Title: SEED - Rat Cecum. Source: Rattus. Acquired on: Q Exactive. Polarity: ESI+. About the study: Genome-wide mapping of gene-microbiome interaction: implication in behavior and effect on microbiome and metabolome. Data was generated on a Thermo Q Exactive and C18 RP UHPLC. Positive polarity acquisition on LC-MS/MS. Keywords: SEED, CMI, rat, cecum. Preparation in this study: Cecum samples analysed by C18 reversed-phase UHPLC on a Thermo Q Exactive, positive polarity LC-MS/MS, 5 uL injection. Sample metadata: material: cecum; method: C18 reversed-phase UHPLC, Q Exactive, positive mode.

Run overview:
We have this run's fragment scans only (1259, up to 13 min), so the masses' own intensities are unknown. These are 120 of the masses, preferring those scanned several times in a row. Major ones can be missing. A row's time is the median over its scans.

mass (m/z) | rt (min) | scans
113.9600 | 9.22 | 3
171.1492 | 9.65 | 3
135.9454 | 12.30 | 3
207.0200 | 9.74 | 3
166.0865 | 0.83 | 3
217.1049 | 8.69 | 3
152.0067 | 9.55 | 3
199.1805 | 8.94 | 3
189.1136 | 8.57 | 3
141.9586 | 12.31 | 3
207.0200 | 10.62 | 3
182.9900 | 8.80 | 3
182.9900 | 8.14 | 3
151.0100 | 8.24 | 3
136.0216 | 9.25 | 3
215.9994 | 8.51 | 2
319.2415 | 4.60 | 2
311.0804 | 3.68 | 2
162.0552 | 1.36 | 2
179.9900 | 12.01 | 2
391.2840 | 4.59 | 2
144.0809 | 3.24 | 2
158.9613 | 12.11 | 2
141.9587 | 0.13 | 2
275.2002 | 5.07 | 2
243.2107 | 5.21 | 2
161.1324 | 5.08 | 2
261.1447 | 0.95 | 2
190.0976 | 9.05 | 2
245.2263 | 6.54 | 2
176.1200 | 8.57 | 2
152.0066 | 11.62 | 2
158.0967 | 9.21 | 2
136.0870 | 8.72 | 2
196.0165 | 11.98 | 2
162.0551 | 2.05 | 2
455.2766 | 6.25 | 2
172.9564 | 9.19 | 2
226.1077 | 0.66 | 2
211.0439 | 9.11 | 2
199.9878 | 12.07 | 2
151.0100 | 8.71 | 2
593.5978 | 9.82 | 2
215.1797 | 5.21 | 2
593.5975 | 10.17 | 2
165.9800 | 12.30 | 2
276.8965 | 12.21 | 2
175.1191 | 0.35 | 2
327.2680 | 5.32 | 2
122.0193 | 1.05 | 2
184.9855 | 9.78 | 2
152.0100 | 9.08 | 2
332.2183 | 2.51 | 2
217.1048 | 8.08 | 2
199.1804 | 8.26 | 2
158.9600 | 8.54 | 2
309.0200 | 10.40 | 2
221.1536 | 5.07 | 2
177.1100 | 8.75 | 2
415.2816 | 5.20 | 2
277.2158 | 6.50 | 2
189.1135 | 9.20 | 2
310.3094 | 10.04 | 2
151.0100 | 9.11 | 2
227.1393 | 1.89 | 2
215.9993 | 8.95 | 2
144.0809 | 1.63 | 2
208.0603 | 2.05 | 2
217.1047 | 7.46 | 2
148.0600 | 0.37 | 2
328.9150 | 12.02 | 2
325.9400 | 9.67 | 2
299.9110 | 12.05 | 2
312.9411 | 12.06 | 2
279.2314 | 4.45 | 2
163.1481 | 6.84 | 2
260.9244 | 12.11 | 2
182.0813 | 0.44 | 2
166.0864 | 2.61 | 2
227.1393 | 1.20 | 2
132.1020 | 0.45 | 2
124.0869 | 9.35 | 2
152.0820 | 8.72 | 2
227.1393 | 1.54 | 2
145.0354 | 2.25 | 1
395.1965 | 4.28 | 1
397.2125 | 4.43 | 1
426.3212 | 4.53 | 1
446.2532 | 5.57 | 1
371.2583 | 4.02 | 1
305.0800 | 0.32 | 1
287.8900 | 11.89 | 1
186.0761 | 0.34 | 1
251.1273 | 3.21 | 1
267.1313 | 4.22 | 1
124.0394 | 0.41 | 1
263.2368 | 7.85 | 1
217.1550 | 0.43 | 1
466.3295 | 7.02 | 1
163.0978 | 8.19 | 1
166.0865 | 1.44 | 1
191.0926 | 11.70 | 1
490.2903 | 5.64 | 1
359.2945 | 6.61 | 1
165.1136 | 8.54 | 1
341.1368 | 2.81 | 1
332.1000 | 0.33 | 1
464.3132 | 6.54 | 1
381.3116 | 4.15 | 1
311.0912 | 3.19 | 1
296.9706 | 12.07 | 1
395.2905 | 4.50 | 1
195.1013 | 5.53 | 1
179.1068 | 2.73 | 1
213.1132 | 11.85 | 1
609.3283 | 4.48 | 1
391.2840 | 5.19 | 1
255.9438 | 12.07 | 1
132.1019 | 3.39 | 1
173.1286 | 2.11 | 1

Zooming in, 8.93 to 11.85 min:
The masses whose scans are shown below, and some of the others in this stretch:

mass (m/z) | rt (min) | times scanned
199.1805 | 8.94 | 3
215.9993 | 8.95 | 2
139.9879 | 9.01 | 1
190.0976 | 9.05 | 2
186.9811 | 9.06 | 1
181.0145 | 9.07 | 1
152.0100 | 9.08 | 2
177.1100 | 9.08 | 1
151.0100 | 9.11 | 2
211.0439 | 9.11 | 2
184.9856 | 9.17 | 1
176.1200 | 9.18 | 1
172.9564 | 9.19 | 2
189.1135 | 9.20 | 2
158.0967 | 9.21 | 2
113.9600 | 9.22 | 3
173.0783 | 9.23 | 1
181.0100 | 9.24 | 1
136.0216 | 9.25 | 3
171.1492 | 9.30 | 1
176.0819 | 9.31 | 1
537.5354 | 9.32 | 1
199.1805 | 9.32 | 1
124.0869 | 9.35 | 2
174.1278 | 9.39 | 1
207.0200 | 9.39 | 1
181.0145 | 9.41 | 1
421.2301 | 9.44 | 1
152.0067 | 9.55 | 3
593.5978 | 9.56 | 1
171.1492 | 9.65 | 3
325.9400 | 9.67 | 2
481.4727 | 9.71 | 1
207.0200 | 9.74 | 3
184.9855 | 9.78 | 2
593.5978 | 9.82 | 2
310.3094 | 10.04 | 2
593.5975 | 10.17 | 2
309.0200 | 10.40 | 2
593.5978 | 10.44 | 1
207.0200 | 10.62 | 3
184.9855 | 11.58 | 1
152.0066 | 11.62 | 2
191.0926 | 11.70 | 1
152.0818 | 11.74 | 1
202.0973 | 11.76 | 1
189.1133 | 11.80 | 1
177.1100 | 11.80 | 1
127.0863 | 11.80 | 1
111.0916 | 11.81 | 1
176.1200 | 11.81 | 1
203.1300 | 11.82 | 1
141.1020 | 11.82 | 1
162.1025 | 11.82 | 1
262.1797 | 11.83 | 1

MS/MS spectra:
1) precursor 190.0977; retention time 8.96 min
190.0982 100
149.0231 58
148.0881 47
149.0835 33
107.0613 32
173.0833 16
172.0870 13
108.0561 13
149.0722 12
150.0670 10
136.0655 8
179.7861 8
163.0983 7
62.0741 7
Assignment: Likely formula C10H11N3O ([M+H]+, ion C10H12N3O+).

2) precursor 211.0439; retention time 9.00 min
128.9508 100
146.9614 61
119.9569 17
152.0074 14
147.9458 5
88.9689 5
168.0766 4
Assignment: Likely inorganic or metal-containing ion.

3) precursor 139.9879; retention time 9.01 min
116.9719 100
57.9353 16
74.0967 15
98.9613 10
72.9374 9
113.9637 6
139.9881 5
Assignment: Likely inorganic or metal-containing ion.

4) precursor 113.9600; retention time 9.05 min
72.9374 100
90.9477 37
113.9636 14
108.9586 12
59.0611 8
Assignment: Likely inorganic or metal-containing ion.

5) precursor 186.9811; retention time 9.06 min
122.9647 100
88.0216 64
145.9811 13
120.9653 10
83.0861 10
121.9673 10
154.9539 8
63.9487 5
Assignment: Mass differences fit CH2O2 + H2O to 122.9647. Formula: undetermined. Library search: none.

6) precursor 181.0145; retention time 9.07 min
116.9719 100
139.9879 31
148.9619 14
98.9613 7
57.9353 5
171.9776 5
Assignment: Likely inorganic or metal-containing ion.

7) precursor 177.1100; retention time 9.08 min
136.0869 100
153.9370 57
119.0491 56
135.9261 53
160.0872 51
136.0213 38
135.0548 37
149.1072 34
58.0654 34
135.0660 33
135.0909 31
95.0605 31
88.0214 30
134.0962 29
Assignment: Small ions: 95.0605 C5H7N2+, 58.0654 C3H8N+. Formula: undetermined. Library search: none.

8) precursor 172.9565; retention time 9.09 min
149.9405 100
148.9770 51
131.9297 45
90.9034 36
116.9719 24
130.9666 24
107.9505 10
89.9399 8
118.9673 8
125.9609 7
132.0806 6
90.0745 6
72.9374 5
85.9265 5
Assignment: Likely inorganic or metal-containing ion.

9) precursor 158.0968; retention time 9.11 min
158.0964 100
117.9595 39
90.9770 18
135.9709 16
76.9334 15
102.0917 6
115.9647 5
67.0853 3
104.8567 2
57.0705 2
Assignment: Likely inorganic or metal-containing ion.

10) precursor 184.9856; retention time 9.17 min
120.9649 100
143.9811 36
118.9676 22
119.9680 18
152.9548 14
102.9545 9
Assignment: Likely inorganic or metal-containing ion.

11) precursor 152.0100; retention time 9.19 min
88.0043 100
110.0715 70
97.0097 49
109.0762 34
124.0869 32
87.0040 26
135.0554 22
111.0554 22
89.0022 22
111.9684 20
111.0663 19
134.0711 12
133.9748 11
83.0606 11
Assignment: Formula: undetermined. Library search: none.

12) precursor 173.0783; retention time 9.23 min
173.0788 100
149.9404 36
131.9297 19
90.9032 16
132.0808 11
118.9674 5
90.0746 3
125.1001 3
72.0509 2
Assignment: Likely inorganic or metal-containing ion.

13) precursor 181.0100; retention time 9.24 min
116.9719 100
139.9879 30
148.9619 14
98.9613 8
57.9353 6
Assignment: Likely inorganic or metal-containing ion.

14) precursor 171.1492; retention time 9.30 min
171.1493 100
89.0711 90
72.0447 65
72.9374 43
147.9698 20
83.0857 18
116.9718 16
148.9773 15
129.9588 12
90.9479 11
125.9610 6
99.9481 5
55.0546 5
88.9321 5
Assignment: Tentatively 3-Cyclohexyl-1,1-dimethylurea, CN(C)C(=O)NC1CCCCC1 (C9H18N2O, [M+H]+).
Peak assignments:
  55.0546: C4H7+
  72.0447: C3H6NO+
  83.0857: C6H11+
  89.0711: C3H9N2O+
  171.1493: C9H19N2O+ (precursor)
Possible structures for C9H18N2O [M+H]+ (probability):
  3-Cyclohexyl-1,1-dimethylurea, CN(C)C(=O)NC1CCCCC1, p=58%
  none of these, p=42%

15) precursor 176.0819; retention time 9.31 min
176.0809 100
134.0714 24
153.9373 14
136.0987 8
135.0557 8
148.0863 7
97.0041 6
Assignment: Best ion formula, uncertain: C9H10N3O+.
Peak assignments:
  134.0714: C7H8N3+
  135.0557: C7H7N2O+
  148.0863: C8H10N3+
  176.0809: C9H10N3O+ (precursor)

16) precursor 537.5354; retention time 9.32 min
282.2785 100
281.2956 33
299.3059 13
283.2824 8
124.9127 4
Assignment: [M+H]+ of C34H68N2O2; a weak lead is N-[2-(hexadecanoylamino)ethyl]hexadecanamide, CCCCCCCCCCCCCCCC(=O)NCCNC(=O)CCCCCCCCCCCCCCC or something close to it. Class: Fatty Acyls.
Peak assignments:
  281.2956: C18H37N2+
  282.2785: C18H36NO+
  299.3059: C18H39N2O+

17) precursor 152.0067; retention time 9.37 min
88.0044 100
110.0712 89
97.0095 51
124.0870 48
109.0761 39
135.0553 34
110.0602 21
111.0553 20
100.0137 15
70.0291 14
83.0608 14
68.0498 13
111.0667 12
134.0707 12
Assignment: Formula: undetermined. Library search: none.

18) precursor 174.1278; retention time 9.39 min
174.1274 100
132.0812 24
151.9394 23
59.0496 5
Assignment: Likely formula C12H15N ([M+H]+, ion C12H16N+).

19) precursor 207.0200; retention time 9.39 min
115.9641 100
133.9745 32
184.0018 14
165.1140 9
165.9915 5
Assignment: Likely inorganic or metal-containing ion. This scan alone may not settle the call.

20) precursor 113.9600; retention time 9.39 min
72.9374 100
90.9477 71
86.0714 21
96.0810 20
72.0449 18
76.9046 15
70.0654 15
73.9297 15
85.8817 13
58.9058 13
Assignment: Likely inorganic or metal-containing ion. This scan alone may not settle the call.

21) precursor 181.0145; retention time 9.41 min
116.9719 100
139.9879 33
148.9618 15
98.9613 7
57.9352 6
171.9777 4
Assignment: Likely inorganic or metal-containing ion.

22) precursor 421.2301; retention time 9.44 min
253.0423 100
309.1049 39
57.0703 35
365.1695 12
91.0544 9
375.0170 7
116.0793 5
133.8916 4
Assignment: Ranked ion formulas (unconfirmed): C26H33N2OS+ 0.65. If right, neutral C26H32N2OS, [M+H]+. Assuming C26H33N2OS+: peaks explained: 365.1695 C22H25N2OS+, 309.1049 C18H17N2OS+, 253.0423 C14H9N2OS+, 91.0544 C7H7+, 57.0703 C4H9+. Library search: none.

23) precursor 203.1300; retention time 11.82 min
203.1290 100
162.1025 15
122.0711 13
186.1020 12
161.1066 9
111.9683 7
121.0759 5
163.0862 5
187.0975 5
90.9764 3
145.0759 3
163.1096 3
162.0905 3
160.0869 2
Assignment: Composition C11H15N4+; not identified further.
Peak assignments:
  121.0759: C7H9N2+
  122.0711: C6H8N3+
  145.0759: C9H9N2+
  160.0869: C9H10N3+
  161.1066: C10H13N2+
  162.0905: C8H10N4+•
  162.1025: C9H12N3+
  163.1096: C9H13N3+•
  186.1020: C11H12N3+
  187.0975: C10H11N4+
  203.1290: C11H15N4+ (precursor)

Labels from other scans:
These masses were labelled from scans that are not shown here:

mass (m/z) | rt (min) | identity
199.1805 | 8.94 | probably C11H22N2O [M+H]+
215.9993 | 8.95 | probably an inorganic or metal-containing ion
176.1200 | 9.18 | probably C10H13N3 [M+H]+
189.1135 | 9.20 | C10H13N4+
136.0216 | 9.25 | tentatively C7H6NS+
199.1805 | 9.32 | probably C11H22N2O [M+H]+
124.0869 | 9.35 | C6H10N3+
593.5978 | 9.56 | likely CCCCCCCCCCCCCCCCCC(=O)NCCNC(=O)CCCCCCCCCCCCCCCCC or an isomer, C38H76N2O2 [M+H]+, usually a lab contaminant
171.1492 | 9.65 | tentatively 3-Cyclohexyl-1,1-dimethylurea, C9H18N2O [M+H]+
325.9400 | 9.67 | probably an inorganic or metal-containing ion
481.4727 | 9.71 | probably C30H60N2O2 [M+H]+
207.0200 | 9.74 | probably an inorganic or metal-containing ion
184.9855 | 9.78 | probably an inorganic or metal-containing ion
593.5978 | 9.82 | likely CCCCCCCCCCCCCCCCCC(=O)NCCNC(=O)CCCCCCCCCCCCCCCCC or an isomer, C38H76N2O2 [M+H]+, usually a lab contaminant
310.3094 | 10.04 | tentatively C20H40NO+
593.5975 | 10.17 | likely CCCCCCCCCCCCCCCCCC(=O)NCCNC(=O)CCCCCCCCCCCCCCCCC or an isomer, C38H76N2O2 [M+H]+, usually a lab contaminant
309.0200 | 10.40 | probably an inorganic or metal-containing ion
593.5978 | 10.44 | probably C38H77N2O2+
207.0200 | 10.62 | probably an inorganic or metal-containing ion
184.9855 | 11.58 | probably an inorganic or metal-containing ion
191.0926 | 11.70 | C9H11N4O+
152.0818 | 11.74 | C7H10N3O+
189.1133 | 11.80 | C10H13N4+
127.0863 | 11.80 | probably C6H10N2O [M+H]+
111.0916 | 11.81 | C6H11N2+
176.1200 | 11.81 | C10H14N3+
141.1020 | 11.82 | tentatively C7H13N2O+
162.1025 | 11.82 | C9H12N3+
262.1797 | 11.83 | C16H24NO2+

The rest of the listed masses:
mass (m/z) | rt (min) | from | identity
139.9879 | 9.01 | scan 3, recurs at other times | probably an inorganic or metal-containing ion (perhaps background, or a peak's tail)
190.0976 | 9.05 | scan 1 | probably C10H11N3O [M+H]+
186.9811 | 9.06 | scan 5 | unlabelled
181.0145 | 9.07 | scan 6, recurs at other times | probably an inorganic or metal-containing ion (perhaps background, or a peak's tail)
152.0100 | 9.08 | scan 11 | unlabelled
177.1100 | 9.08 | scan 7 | unlabelled
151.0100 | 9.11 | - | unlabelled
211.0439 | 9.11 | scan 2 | probably an inorganic or metal-containing ion
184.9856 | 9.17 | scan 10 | probably an inorganic or metal-containing ion
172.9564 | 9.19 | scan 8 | probably an inorganic or metal-containing ion
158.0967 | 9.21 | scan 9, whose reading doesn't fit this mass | unlabelled
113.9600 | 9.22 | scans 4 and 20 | probably an inorganic or metal-containing ion
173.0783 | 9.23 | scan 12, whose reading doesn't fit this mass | unlabelled
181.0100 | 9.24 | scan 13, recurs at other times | probably an inorganic or metal-containing ion (perhaps background, or a peak's tail)
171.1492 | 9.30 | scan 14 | tentatively 3-Cyclohexyl-1,1-dimethylurea, C9H18N2O [M+H]+
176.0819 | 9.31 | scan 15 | tentatively C9H10N3O+
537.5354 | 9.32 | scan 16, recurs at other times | tentatively N-[2-(hexadecanoylamino)ethyl]hexadecanamide or an isomer, C34H68N2O2 [M+H]+, usually a lab contaminant (perhaps background, or a peak's tail)
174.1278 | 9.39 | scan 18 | probably C12H15N [M+H]+
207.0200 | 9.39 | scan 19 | probably an inorganic or metal-containing ion
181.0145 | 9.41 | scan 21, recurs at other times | probably an inorganic or metal-containing ion (perhaps background, or a peak's tail)
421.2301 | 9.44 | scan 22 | unlabelled
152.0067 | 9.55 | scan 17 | unlabelled
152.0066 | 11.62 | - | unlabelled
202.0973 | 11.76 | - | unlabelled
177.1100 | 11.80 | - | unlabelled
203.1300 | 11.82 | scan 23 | C11H15N4+